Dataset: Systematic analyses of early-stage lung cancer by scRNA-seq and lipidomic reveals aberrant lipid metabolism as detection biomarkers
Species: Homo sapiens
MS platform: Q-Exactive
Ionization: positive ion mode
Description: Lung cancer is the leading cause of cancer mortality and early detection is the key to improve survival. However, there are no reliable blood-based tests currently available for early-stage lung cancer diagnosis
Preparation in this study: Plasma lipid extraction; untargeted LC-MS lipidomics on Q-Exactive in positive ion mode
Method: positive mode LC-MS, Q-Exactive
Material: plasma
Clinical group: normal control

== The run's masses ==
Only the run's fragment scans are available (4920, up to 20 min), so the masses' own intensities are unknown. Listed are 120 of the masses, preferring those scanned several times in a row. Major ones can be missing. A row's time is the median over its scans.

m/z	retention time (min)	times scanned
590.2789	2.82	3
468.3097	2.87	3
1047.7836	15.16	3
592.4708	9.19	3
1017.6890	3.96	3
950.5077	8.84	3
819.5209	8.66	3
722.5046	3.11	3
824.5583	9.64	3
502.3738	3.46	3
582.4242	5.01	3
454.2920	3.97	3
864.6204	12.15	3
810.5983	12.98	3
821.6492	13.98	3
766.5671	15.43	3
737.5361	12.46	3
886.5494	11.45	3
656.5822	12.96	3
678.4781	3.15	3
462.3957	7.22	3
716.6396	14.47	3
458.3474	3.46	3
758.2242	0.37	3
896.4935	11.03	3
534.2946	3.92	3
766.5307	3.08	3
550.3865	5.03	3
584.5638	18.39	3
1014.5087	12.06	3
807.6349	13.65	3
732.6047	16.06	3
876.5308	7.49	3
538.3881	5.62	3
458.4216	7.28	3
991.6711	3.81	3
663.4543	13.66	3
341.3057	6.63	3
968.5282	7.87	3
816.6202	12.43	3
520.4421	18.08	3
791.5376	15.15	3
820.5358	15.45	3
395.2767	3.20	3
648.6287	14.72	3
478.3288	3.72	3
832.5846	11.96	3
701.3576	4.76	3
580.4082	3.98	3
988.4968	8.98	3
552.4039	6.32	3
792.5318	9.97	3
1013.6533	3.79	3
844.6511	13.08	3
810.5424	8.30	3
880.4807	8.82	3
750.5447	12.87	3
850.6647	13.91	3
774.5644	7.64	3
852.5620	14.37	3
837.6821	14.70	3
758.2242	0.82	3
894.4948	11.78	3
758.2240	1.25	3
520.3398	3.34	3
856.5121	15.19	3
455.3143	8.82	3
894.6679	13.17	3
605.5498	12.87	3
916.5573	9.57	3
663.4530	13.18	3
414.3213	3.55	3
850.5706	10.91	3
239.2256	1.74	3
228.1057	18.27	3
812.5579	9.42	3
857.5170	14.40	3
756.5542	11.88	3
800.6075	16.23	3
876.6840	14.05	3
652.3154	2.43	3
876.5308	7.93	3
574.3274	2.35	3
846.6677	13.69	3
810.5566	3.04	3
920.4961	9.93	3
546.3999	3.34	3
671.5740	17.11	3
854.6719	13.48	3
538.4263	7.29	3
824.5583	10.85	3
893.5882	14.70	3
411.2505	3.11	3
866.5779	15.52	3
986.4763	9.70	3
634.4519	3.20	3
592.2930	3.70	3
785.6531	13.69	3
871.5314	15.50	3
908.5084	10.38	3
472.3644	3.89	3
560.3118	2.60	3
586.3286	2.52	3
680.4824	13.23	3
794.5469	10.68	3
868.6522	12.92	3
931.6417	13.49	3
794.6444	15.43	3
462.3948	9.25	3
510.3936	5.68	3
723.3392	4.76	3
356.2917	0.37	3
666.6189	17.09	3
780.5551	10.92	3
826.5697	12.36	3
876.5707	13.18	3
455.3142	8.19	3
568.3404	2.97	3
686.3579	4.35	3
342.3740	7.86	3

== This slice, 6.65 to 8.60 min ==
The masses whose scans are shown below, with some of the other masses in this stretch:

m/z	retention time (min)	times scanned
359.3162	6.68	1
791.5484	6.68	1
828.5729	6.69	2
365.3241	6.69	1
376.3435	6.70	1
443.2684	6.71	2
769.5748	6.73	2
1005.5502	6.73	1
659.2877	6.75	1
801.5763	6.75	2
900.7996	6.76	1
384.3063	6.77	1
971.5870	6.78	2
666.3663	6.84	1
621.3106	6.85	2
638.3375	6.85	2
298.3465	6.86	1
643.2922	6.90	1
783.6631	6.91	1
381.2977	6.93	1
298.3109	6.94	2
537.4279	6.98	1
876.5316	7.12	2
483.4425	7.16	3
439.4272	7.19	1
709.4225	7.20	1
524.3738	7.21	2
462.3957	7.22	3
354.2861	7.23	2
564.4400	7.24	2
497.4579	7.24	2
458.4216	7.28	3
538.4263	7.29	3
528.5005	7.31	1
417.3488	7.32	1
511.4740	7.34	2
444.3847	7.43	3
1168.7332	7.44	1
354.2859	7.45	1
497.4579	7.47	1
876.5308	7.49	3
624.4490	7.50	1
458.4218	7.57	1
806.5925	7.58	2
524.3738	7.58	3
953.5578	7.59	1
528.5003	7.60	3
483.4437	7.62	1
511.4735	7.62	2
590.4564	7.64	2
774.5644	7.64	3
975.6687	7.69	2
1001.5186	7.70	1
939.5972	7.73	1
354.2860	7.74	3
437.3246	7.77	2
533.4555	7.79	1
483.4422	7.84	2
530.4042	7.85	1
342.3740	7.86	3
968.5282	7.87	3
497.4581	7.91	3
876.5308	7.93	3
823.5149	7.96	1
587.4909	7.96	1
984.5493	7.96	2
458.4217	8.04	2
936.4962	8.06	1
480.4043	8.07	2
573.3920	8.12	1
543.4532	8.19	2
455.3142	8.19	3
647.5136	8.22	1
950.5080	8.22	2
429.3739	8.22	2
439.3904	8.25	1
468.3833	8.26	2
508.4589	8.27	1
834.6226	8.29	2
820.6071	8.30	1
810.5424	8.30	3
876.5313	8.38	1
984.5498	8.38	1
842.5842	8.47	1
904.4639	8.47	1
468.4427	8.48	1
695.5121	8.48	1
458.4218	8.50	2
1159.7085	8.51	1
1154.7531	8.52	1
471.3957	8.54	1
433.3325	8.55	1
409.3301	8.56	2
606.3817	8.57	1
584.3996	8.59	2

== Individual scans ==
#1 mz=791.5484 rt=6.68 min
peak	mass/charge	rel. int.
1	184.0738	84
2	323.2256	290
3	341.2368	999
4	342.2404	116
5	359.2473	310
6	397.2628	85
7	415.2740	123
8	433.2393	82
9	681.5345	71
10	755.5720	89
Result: Best ion formula, uncertain: C44H81NaO8P+. Another ion of the same compound would help confirm this. (p = 0.79).
Assigned peaks: 323.2256 C19H31O4+

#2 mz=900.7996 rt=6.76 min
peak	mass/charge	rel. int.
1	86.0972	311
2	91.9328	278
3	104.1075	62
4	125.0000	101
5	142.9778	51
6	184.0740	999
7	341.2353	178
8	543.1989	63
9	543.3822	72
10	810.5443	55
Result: Fragments with one fitting formula: 104.1075 C5H14NO+, 86.0972 C5H12N+.

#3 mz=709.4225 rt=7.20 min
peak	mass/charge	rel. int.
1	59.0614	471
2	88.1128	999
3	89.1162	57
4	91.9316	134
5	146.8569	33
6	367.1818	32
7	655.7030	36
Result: Fragments with one fitting formula: 88.1128 C5H14N+, 59.0614 C2H7N2+.

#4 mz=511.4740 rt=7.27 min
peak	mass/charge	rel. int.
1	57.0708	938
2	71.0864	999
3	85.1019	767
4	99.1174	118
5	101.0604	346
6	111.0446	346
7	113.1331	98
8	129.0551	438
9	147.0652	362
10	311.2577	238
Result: Ion formula C32H63O4+; adduct and structure open. (p = 0.99).
Assigned peaks: 57.0708 C4H9+ | 71.0864 C5H11+ | 85.1019 C6H13+ | 99.1174 C7H15+ | 101.0604 C5H9O2+ | 111.0446 C6H7O2+ | 113.1331 C8H17+ | 129.0551 C6H9O3+ | 147.0652 C6H11O4+ | 311.2577 C19H35O3+

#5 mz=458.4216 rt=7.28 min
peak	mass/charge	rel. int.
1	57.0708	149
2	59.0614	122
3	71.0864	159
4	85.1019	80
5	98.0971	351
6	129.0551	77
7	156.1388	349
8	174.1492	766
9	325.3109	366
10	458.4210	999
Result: Ion formula C27H56NO4+; adduct and structure open. (p = 0.98).
Assigned peaks: 57.0708 C4H9+ | 71.0864 C5H11+ | 85.1019 C6H13+ | 98.0971 C6H12N+ | 129.0551 C6H9O3+ | 156.1388 C9H18NO+ | 174.1492 C9H20NO2+ | 325.3109 C21H41O2+ | 458.4210 C27H56NO4+ (precursor)

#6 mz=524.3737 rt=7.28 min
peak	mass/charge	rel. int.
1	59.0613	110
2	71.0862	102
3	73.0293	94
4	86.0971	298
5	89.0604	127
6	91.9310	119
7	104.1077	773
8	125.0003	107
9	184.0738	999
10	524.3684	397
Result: Lipid: LPC 18:0 (C26H54NO7P, [M+H]+).
Assigned peaks: 71.0862 C5H11+ | 73.0293 C3H5O2+ | 86.0971 C5H12N+ | 104.1077 C5H14NO+ | 125.0003 C2H6O4P+ | 524.3684 C26H55NO7P+ (precursor)

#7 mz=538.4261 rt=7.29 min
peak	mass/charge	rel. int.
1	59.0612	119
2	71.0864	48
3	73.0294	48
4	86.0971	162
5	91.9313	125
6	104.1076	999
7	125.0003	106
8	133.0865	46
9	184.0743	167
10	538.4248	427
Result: Ion formula C28H61NO6P+; adduct and structure open. (p = 1.00).
Assigned peaks: 71.0864 C5H11+ | 73.0294 C3H5O2+ | 86.0971 C5H12N+ | 104.1076 C5H14NO+ | 125.0003 C2H6O4P+ | 538.4248 C28H61NO6P+ (precursor)

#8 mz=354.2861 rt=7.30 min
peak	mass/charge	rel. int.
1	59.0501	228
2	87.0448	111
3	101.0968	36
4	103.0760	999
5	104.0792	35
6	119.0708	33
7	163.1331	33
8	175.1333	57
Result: C17H40NO6+; most likely C17H36O6 as [M+NH4]+. No structure assigned. (p = 0.95). Likely class: Organooxygen compounds.
Assigned peaks: 59.0501 C3H7O+ | 87.0448 C4H7O2+ | 103.0760 C5H11O2+ | 175.1333 C9H19O3+
Ranked candidates for C17H36O6 [M+NH4]+: 0.42 CCCCOCCOCCOCOCCOCCOCCCC | 0.58 other

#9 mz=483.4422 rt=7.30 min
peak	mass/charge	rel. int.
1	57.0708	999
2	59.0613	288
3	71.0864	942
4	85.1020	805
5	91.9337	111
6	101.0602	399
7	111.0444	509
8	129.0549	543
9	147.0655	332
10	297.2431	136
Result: C30H59O4+; most likely C30H58O4 as [M+H]+. No structure assigned. (p = 0.98). Likely class: Fatty Acyls.
Assigned peaks: 57.0708 C4H9+ | 71.0864 C5H11+ | 85.1020 C6H13+ | 101.0602 C5H9O2+ | 111.0444 C6H7O2+ | 129.0549 C6H9O3+ | 147.0655 C6H11O4+ | 297.2431 C18H33O3+
Ranked candidates for C30H58O4 [M+H]+: 0.24 bis(10-methylundecyl) hexanedioate, CC(C)CCCCCCCCCOC(=O)CCCCC(=O)OCCCCCCCCCC(C)C | 0.09 didodecyl hexanedioate, CCCCCCCCCCCCOC(=O)CCCCC(=O)OCCCCCCCCCCCC | 0.05 bis(2-ethyldecyl) hexanedioate, CCCCCCCCC(CC)COC(=O)CCCCC(=O)OCC(CC)CCCCCCCC | 0.04 bis(2-butyloctyl) hexanedioate, CCCCCCC(CCCC)COC(=O)CCCCC(=O)OCC(CCCC)CCCCCC | 0.58 other

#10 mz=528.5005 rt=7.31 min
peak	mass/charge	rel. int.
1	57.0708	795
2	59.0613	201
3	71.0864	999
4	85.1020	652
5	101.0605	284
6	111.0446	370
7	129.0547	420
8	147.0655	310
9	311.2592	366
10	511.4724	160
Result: C32H66NO4+; most likely C32H62O4 as [M+NH4]+. No structure assigned. (p = 0.99).
Assigned peaks: 57.0708 C4H9+ | 71.0864 C5H11+ | 85.1020 C6H13+ | 101.0605 C5H9O2+ | 111.0446 C6H7O2+ | 129.0547 C6H9O3+ | 147.0655 C6H11O4+ | 511.4724 C32H63O4+
Ranked candidates for C32H62O4 [M+NH4]+: 0.23 bis(11-methyldodecyl) hexanedioate, CC(C)CCCCCCCCCCOC(=O)CCCCC(=O)OCCCCCCCCCCC(C)C | 0.06 ditridecyl hexanedioate, CCCCCCCCCCCCCOC(=O)CCCCC(=O)OCCCCCCCCCCCCC | 0.05 bis(3-butylnonyl) hexanedioate, CCCCCCC(CCCC)CCOC(=O)CCCCC(=O)OCCC(CCCC)CCCCCC | 0.66 other

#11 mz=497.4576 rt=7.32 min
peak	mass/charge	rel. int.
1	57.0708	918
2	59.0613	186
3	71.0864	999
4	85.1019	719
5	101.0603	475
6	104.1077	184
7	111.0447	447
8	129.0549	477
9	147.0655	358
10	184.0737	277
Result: Ion formula C31H61O4+; adduct and structure open. (p = 0.99).
Assigned peaks: 57.0708 C4H9+ | 71.0864 C5H11+ | 85.1019 C6H13+ | 101.0603 C5H9O2+ | 111.0447 C6H7O2+ | 129.0549 C6H9O3+ | 147.0655 C6H11O4+

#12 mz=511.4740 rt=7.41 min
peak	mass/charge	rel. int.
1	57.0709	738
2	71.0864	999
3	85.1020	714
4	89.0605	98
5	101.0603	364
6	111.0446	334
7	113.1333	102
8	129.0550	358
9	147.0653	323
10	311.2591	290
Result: Ion formula C32H63O4+; adduct and structure open. (p = 0.99).
Assigned peaks: 57.0709 C4H9+ | 71.0864 C5H11+ | 85.1020 C6H13+ | 101.0603 C5H9O2+ | 111.0446 C6H7O2+ | 113.1333 C8H17+ | 129.0550 C6H9O3+ | 147.0653 C6H11O4+ | 311.2591 C19H35O3+

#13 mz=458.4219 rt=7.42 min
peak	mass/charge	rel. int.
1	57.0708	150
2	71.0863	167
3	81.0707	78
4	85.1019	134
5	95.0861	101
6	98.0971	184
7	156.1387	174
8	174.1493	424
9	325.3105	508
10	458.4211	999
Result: Best ion formula, uncertain: C27H56NO4+. A better scan would help confirm this. (p = 0.75).
Assigned peaks: 57.0708 C4H9+ | 71.0863 C5H11+ | 81.0707 C6H9+ | 85.1019 C6H13+ | 95.0861 C7H11+ | 156.1387 C9H18NO+ | 174.1493 C9H20NO2+ | 325.3105 C21H41O2+ | 458.4211 C27H56NO4+ (precursor)

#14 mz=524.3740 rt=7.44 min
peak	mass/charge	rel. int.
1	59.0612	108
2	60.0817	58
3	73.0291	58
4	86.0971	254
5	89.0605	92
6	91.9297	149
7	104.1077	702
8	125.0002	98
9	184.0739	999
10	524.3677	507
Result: lysophosphatidylcholine; LPC 18:0; C26H54NO7P; [M+H]+.
Assigned peaks: 60.0817 C3H10N+ | 73.0291 C3H5O2+ | 86.0971 C5H12N+ | 104.1077 C5H14NO+ | 125.0002 C2H6O4P+

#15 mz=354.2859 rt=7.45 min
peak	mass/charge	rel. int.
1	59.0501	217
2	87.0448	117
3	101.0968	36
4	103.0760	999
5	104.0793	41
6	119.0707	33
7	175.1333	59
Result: C17H40NO6+; most likely C17H36O6 as [M+NH4]+. No structure assigned. (p = 0.95).
Assigned peaks: 59.0501 C3H7O+ | 87.0448 C4H7O2+ | 103.0760 C5H11O2+ | 175.1333 C9H19O3+
Ranked candidates for C17H36O6 [M+NH4]+: 0.42 CCCCOCCOCCOCOCCOCCOCCCC | 0.58 other

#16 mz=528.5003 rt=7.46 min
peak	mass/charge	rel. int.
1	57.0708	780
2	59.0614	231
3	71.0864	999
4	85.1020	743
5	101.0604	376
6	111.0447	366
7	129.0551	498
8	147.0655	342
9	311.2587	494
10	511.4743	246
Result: C32H66NO4+; most likely C32H62O4 as [M+NH4]+. No structure assigned. (p = 0.99).
Assigned peaks: 57.0708 C4H9+ | 71.0864 C5H11+ | 85.1020 C6H13+ | 101.0604 C5H9O2+ | 111.0447 C6H7O2+ | 129.0551 C6H9O3+ | 147.0655 C6H11O4+ | 511.4743 C32H63O4+
Ranked candidates for C32H62O4 [M+NH4]+: 0.23 bis(11-methyldodecyl) hexanedioate, CC(C)CCCCCCCCCCOC(=O)CCCCC(=O)OCCCCCCCCCCC(C)C | 0.06 ditridecyl hexanedioate, CCCCCCCCCCCCCOC(=O)CCCCC(=O)OCCCCCCCCCCCCC | 0.05 bis(3-butylnonyl) hexanedioate, CCCCCCC(CCCC)CCOC(=O)CCCCC(=O)OCCC(CCCC)CCCCCC | 0.66 other

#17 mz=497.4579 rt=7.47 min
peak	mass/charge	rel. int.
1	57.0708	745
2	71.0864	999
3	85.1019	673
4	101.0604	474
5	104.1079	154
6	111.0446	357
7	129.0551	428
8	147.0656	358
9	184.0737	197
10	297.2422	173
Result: Ion formula C31H61O4+; adduct and structure open. (p = 0.99).
Assigned peaks: 57.0708 C4H9+ | 71.0864 C5H11+ | 85.1019 C6H13+ | 101.0604 C5H9O2+ | 111.0446 C6H7O2+ | 129.0551 C6H9O3+ | 147.0656 C6H11O4+ | 297.2422 C18H33O3+

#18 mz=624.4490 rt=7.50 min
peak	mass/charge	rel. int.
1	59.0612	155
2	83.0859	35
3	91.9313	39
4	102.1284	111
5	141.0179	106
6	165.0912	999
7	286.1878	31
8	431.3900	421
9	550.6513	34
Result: C35H62NO8+; most likely C35H58O8 as [M+NH4]+. No structure assigned. (p = 0.98).
Assigned peaks: 141.0179 C6H5O4+ | 165.0912 C10H13O2+ | 431.3900 C29H51O2+
Ranked candidates for C35H58O8 [M+NH4]+: 0.21 Cc1c(C)c2c(c(C)c1OC1OC(C(=O)O)C(O)C(O)C1O)CCC(C)(CCCC(C)CCCC(C)CCCC(C)C)O2 (in silico) | 0.79 other

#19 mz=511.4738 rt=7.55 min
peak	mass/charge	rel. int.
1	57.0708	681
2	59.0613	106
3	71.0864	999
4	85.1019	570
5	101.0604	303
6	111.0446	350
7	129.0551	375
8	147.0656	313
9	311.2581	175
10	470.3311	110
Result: Ion formula C32H63O4+; adduct and structure open. (p = 0.99).
Assigned peaks: 57.0708 C4H9+ | 71.0864 C5H11+ | 85.1019 C6H13+ | 101.0604 C5H9O2+ | 111.0446 C6H7O2+ | 129.0551 C6H9O3+ | 147.0656 C6H11O4+ | 311.2581 C19H35O3+

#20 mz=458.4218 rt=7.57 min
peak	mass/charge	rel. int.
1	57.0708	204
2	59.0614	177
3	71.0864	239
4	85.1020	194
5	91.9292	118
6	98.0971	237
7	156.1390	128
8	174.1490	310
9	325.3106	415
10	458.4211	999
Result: Ion formula C27H56NO4+; adduct and structure open. (p = 0.97). Likely class: Fatty Acyls.
Assigned peaks: 57.0708 C4H9+ | 71.0864 C5H11+ | 85.1020 C6H13+ | 98.0971 C6H12N+ | 156.1390 C9H18NO+ | 174.1490 C9H20NO2+ | 325.3106 C21H41O2+ | 458.4211 C27H56NO4+ (precursor)
Ranked candidates for C27H55NO4 [M+H]+: 0.12 CCCCCCCCCCCCCCCCCC(=O)OC(C)CN(CC(C)O)CC(C)O (in silico) | 0.88 other

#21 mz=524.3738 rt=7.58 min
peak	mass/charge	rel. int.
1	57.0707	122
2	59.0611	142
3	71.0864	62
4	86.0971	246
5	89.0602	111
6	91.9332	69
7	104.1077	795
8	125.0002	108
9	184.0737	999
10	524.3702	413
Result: lysophosphatidylcholine; LPC 18:0; C26H54NO7P; [M+H]+.
Assigned peaks: 57.0707 C4H9+ | 71.0864 C5H11+ | 86.0971 C5H12N+ | 104.1077 C5H14NO+ | 125.0002 C2H6O4P+ | 524.3702 C26H55NO7P+ (precursor)

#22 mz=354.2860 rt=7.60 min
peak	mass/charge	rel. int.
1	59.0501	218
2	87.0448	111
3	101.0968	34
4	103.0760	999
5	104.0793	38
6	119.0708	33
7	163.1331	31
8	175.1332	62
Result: C17H40NO6+; most likely C17H36O6 as [M+NH4]+. No structure assigned. (p = 0.95). Likely class: Organooxygen compounds.
Assigned peaks: 59.0501 C3H7O+ | 87.0448 C4H7O2+ | 103.0760 C5H11O2+ | 175.1332 C9H19O3+
Ranked candidates for C17H36O6 [M+NH4]+: 0.42 CCCCOCCOCCOCOCCOCCOCCCC | 0.58 other

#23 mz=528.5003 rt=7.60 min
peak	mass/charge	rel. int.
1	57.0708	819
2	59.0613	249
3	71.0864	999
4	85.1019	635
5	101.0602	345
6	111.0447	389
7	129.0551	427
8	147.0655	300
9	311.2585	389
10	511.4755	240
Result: C32H66NO4+; most likely C32H62O4 as [M+NH4]+. No structure assigned. (p = 0.99).
Assigned peaks: 57.0708 C4H9+ | 71.0864 C5H11+ | 85.1019 C6H13+ | 101.0602 C5H9O2+ | 111.0447 C6H7O2+ | 129.0551 C6H9O3+ | 147.0655 C6H11O4+ | 511.4755 C32H63O4+
Ranked candidates for C32H62O4 [M+NH4]+: 0.23 bis(11-methyldodecyl) hexanedioate, CC(C)CCCCCCCCCCOC(=O)CCCCC(=O)OCCCCCCCCCCC(C)C | 0.06 ditridecyl hexanedioate, CCCCCCCCCCCCCOC(=O)CCCCC(=O)OCCCCCCCCCCCCC | 0.05 bis(3-butylnonyl) hexanedioate, CCCCCCC(CCCC)CCOC(=O)CCCCC(=O)OCCC(CCCC)CCCCCC | 0.66 other

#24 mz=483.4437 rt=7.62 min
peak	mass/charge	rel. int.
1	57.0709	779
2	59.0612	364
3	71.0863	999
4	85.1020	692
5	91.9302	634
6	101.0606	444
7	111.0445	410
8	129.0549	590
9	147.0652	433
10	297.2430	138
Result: C30H59O4+; most likely C30H58O4 as [M+H]+. No structure assigned. (p = 0.97).
Assigned peaks: 57.0709 C4H9+ | 71.0863 C5H11+ | 85.1020 C6H13+ | 101.0606 C5H9O2+ | 111.0445 C6H7O2+ | 129.0549 C6H9O3+ | 147.0652 C6H11O4+ | 297.2430 C18H33O3+
Ranked candidates for C30H58O4 [M+H]+: 0.24 bis(10-methylundecyl) hexanedioate, CC(C)CCCCCCCCCOC(=O)CCCCC(=O)OCCCCCCCCCC(C)C | 0.09 didodecyl hexanedioate, CCCCCCCCCCCCOC(=O)CCCCC(=O)OCCCCCCCCCCCC | 0.05 bis(2-ethyldecyl) hexanedioate, CCCCCCCCC(CC)COC(=O)CCCCC(=O)OCC(CC)CCCCCCCC | 0.04 bis(2-butyloctyl) hexanedioate, CCCCCCC(CCCC)COC(=O)CCCCC(=O)OCC(CCCC)CCCCCC | 0.58 other

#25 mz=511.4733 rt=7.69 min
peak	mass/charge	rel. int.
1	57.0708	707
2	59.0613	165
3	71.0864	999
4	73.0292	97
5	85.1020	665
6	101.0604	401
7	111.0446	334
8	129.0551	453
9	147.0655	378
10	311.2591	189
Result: Ion formula C32H63O4+; adduct and structure open. (p = 0.99).
Assigned peaks: 57.0708 C4H9+ | 71.0864 C5H11+ | 73.0292 C3H5O2+ | 85.1020 C6H13+ | 101.0604 C5H9O2+ | 111.0446 C6H7O2+ | 129.0551 C6H9O3+ | 147.0655 C6H11O4+ | 311.2591 C19H35O3+

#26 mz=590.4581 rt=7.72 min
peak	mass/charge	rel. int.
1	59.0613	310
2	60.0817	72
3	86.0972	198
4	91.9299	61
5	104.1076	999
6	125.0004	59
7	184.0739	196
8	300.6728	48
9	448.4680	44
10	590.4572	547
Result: Ion formula C32H65NO6P+; adduct and structure open. (p = 0.98). Likely class: Glycerophospholipids.
Assigned peaks: 60.0817 C3H10N+ | 86.0972 C5H12N+ | 104.1076 C5H14NO+ | 125.0004 C2H6O4P+ | 590.4572 C32H65NO6P+ (precursor)

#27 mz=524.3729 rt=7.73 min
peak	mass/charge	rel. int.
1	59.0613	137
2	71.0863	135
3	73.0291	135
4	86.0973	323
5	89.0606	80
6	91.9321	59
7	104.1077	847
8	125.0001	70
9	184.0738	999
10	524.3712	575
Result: Lipid: LPC 18:0 (C26H54NO7P, [M+H]+). The spectrum gives chain length, not branching or attachment site.
Assigned peaks: 71.0863 C5H11+ | 73.0291 C3H5O2+ | 86.0973 C5H12N+ | 104.1077 C5H14NO+ | 125.0001 C2H6O4P+ | 524.3712 C26H55NO7P+ (precursor)

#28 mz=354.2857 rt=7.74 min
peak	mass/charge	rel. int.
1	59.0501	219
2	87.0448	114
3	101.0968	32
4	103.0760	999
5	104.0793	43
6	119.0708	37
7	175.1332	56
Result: C17H40NO6+; most likely C17H36O6 as [M+NH4]+. No structure assigned. (p = 0.95).
Assigned peaks: 59.0501 C3H7O+ | 87.0448 C4H7O2+ | 103.0760 C5H11O2+ | 175.1332 C9H19O3+
Ranked candidates for C17H36O6 [M+NH4]+: 0.42 CCCCOCCOCCOCOCCOCCOCCCC | 0.58 other

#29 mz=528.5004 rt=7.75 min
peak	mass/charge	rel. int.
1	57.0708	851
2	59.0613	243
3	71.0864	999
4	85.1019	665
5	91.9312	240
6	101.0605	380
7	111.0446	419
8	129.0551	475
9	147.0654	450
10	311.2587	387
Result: C32H66NO4+; most likely C32H62O4 as [M+NH4]+. No structure assigned. (p = 0.99).
Assigned peaks: 57.0708 C4H9+ | 71.0864 C5H11+ | 85.1019 C6H13+ | 101.0605 C5H9O2+ | 111.0446 C6H7O2+ | 129.0551 C6H9O3+ | 147.0654 C6H11O4+
Ranked candidates for C32H62O4 [M+NH4]+: 0.23 bis(11-methyldodecyl) hexanedioate, CC(C)CCCCCCCCCCOC(=O)CCCCC(=O)OCCCCCCCCCCC(C)C | 0.06 ditridecyl hexanedioate, CCCCCCCCCCCCCOC(=O)CCCCC(=O)OCCCCCCCCCCCCC | 0.05 bis(3-butylnonyl) hexanedioate, CCCCCCC(CCCC)CCOC(=O)CCCCC(=O)OCCC(CCCC)CCCCCC | 0.66 other

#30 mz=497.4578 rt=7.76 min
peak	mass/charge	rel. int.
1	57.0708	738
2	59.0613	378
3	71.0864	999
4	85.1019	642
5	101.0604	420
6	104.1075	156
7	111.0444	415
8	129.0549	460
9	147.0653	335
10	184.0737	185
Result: Ion formula C31H61O4+; adduct and structure open. (p = 0.99).
Assigned peaks: 57.0708 C4H9+ | 71.0864 C5H11+ | 85.1019 C6H13+ | 101.0604 C5H9O2+ | 111.0444 C6H7O2+ | 129.0549 C6H9O3+ | 147.0653 C6H11O4+

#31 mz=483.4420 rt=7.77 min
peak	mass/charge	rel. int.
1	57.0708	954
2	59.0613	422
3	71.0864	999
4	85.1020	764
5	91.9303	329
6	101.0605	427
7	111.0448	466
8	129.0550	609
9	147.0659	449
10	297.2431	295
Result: C30H59O4+; most likely C30H58O4 as [M+H]+. No structure assigned. (p = 0.98).
Assigned peaks: 57.0708 C4H9+ | 71.0864 C5H11+ | 85.1020 C6H13+ | 101.0605 C5H9O2+ | 111.0448 C6H7O2+ | 129.0550 C6H9O3+ | 147.0659 C6H11O4+ | 297.2431 C18H33O3+
Ranked candidates for C30H58O4 [M+H]+: 0.24 bis(10-methylundecyl) hexanedioate, CC(C)CCCCCCCCCOC(=O)CCCCC(=O)OCCCCCCCCCC(C)C | 0.09 didodecyl hexanedioate, CCCCCCCCCCCCOC(=O)CCCCC(=O)OCCCCCCCCCCCC | 0.05 bis(2-ethyldecyl) hexanedioate, CCCCCCCCC(CC)COC(=O)CCCCC(=O)OCC(CC)CCCCCCCC | 0.04 bis(2-butyloctyl) hexanedioate, CCCCCCC(CCCC)COC(=O)CCCCC(=O)OCC(CCCC)CCCCCC | 0.58 other

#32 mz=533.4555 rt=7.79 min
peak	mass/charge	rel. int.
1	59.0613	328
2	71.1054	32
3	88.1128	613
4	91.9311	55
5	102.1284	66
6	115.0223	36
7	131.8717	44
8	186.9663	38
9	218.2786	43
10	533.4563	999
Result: Ion formula C29H61N2O6+; adduct and structure open. Another ion of the same compound would help confirm this. (p = 0.91).
Assigned peaks: 59.0613 C2H7N2+ | 88.1128 C5H14N+ | 102.1284 C6H16N+ | 533.4563 C29H61N2O6+ (precursor)

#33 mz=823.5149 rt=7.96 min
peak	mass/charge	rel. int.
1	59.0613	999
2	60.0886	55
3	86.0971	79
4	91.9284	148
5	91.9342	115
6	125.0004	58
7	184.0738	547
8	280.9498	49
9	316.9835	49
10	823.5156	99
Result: Fragments with one fitting formula: 86.0971 C5H12N+, 59.0613 C2H7N2+.

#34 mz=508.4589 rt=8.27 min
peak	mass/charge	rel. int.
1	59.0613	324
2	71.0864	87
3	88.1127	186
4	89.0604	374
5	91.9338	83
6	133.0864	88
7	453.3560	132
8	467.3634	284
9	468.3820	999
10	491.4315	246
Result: C28H62NO6+; most likely C28H58O6 as [M+NH4]+. No structure assigned. Some main peaks are unassigned, so the spectrum may be mixed.

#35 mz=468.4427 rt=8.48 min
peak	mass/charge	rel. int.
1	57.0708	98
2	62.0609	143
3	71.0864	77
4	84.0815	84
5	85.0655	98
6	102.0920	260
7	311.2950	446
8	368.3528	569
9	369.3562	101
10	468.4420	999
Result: C29H58NO3+; most likely C29H57NO3 as [M+H]+. No structure assigned. (p = 0.93).
Assigned peaks: 57.0708 C4H9+ | 62.0609 C2H8NO+ | 71.0864 C5H11+ | 84.0815 C5H10N+ | 85.0655 C5H9O+ | 102.0920 C5H12NO+ | 311.2950 C20H39O2+ | 368.3528 C23H46NO2+ | 468.4420 C29H58NO3+ (precursor)
Ranked candidates for C29H57NO3 [M+H]+: 0.49 CCCCCCCCCCCCCCCCCC(=O)OCCN1C(C)(C)CC(O)CC1(C)C | 0.51 other

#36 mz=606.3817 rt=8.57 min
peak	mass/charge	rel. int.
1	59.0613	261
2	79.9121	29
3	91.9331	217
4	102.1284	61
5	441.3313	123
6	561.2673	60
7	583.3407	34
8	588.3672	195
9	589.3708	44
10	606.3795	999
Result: Fragments with one fitting formula: 102.1284 C6H16N+, 59.0613 C2H7N2+.

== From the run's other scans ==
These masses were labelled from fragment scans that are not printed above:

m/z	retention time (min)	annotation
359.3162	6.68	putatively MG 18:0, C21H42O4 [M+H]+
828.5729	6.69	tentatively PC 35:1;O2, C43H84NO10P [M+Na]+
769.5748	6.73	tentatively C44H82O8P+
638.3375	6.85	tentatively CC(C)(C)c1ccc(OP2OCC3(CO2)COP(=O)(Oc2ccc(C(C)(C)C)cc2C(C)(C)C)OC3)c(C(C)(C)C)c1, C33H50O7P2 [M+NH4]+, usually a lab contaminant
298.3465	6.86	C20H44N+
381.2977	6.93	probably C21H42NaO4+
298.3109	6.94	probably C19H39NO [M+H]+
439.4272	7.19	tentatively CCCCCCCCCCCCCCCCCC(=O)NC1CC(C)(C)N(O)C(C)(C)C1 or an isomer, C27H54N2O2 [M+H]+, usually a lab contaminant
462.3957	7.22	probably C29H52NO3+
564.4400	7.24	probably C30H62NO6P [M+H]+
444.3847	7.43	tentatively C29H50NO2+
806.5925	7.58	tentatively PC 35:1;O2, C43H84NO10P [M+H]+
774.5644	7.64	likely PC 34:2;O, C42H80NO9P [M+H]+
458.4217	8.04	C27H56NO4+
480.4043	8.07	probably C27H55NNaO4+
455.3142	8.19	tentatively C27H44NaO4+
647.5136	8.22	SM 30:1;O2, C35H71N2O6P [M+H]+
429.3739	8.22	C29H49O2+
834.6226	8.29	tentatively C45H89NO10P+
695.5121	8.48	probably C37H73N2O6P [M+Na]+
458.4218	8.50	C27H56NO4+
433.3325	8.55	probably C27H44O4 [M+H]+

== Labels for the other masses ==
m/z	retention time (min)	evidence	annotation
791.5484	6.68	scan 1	tentatively C44H81NaO8P+
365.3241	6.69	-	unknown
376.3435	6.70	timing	probably [M+NH4]+ of the molecule that gives 359.3162 (putatively MG 18:0)
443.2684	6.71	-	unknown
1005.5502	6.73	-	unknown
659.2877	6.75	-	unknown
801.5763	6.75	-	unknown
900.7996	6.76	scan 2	unknown
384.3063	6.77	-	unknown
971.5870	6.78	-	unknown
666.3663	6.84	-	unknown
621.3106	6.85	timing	probably [M+H]+ of the molecule that gives 638.3375 (C33H50O7P2), usually a lab contaminant
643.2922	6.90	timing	probably [M+Na]+ of the molecule that gives 638.3375 (C33H50O7P2), usually a lab contaminant
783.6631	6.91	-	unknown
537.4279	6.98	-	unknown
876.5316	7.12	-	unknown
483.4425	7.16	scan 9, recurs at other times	probably C30H58O4 [M+H]+ (perhaps background, or a peak's tail)
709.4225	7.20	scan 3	unknown
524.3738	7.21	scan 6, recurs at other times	LPC 18:0, C26H54NO7P [M+H]+ (perhaps background, or a peak's tail)
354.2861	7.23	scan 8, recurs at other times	probably C17H36O6 [M+NH4]+ (perhaps background, or a peak's tail)
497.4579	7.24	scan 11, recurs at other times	C31H61O4+ (perhaps background, or a peak's tail)
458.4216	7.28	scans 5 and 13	C27H56NO4+
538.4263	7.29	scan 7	C28H61NO6P+
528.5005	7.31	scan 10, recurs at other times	probably C32H62O4 [M+NH4]+ (perhaps background, or a peak's tail)
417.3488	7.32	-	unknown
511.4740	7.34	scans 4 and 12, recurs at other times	C32H63O4+ (perhaps background, or a peak's tail)
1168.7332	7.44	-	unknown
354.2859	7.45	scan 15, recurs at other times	probably C17H36O6 [M+NH4]+ (perhaps background, or a peak's tail)
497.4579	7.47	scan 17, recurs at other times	C31H61O4+ (perhaps background, or a peak's tail)
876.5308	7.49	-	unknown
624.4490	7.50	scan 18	probably C35H58O8 [M+NH4]+
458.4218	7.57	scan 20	C27H56NO4+
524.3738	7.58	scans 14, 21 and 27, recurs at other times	LPC 18:0, C26H54NO7P [M+H]+ (perhaps background, or a peak's tail)
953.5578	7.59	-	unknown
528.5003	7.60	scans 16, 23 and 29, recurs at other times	probably C32H62O4 [M+NH4]+ (perhaps background, or a peak's tail)
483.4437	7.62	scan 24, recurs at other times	probably C30H58O4 [M+H]+ (perhaps background, or a peak's tail)
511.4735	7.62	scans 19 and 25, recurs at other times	C32H63O4+ (perhaps background, or a peak's tail)
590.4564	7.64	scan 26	C32H65NO6P+
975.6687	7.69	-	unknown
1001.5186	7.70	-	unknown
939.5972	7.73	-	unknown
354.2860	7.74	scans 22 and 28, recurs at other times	probably C17H36O6 [M+NH4]+ (perhaps background, or a peak's tail)
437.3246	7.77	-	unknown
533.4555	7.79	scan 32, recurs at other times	probably C29H61N2O6+ (perhaps background, or a peak's tail)
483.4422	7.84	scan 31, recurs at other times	probably C30H58O4 [M+H]+ (perhaps background, or a peak's tail)
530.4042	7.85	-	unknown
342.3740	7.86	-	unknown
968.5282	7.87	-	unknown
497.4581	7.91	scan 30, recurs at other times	C31H61O4+ (perhaps background, or a peak's tail)
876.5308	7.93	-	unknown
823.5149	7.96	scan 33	unknown
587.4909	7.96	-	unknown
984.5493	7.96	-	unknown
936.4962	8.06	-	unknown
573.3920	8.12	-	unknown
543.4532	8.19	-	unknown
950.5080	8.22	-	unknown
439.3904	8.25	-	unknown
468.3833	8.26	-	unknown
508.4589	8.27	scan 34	probably C28H58O6 [M+NH4]+ (the spectrum may be mixed)
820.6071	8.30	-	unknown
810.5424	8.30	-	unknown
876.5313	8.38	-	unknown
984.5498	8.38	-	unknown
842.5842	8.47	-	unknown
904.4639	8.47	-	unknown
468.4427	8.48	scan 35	probably C29H57NO3 [M+H]+
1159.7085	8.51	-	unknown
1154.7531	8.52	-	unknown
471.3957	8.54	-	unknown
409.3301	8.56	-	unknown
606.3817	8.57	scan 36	unknown
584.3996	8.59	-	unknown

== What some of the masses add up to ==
- At 6.68 min, 2 masses probably come from one molecule, putatively MG 18:0 (C21H42O4): 359.3162 [M+H]+ and 376.3435 [M+NH4]+.
- At 6.85 min, 3 masses probably come from one molecule, tentatively CC(C)(C)c1ccc(OP2OCC3(CO2)COP(=O)(Oc2ccc(C(C)(C)C)cc2C(C)(C)C)OC3)c(C(C)(C)C)c1 (C33H50O7P2), usually a lab contaminant: 638.3375 [M+NH4]+, 621.3106 [M+H]+ and 643.2922 [M+Na]+.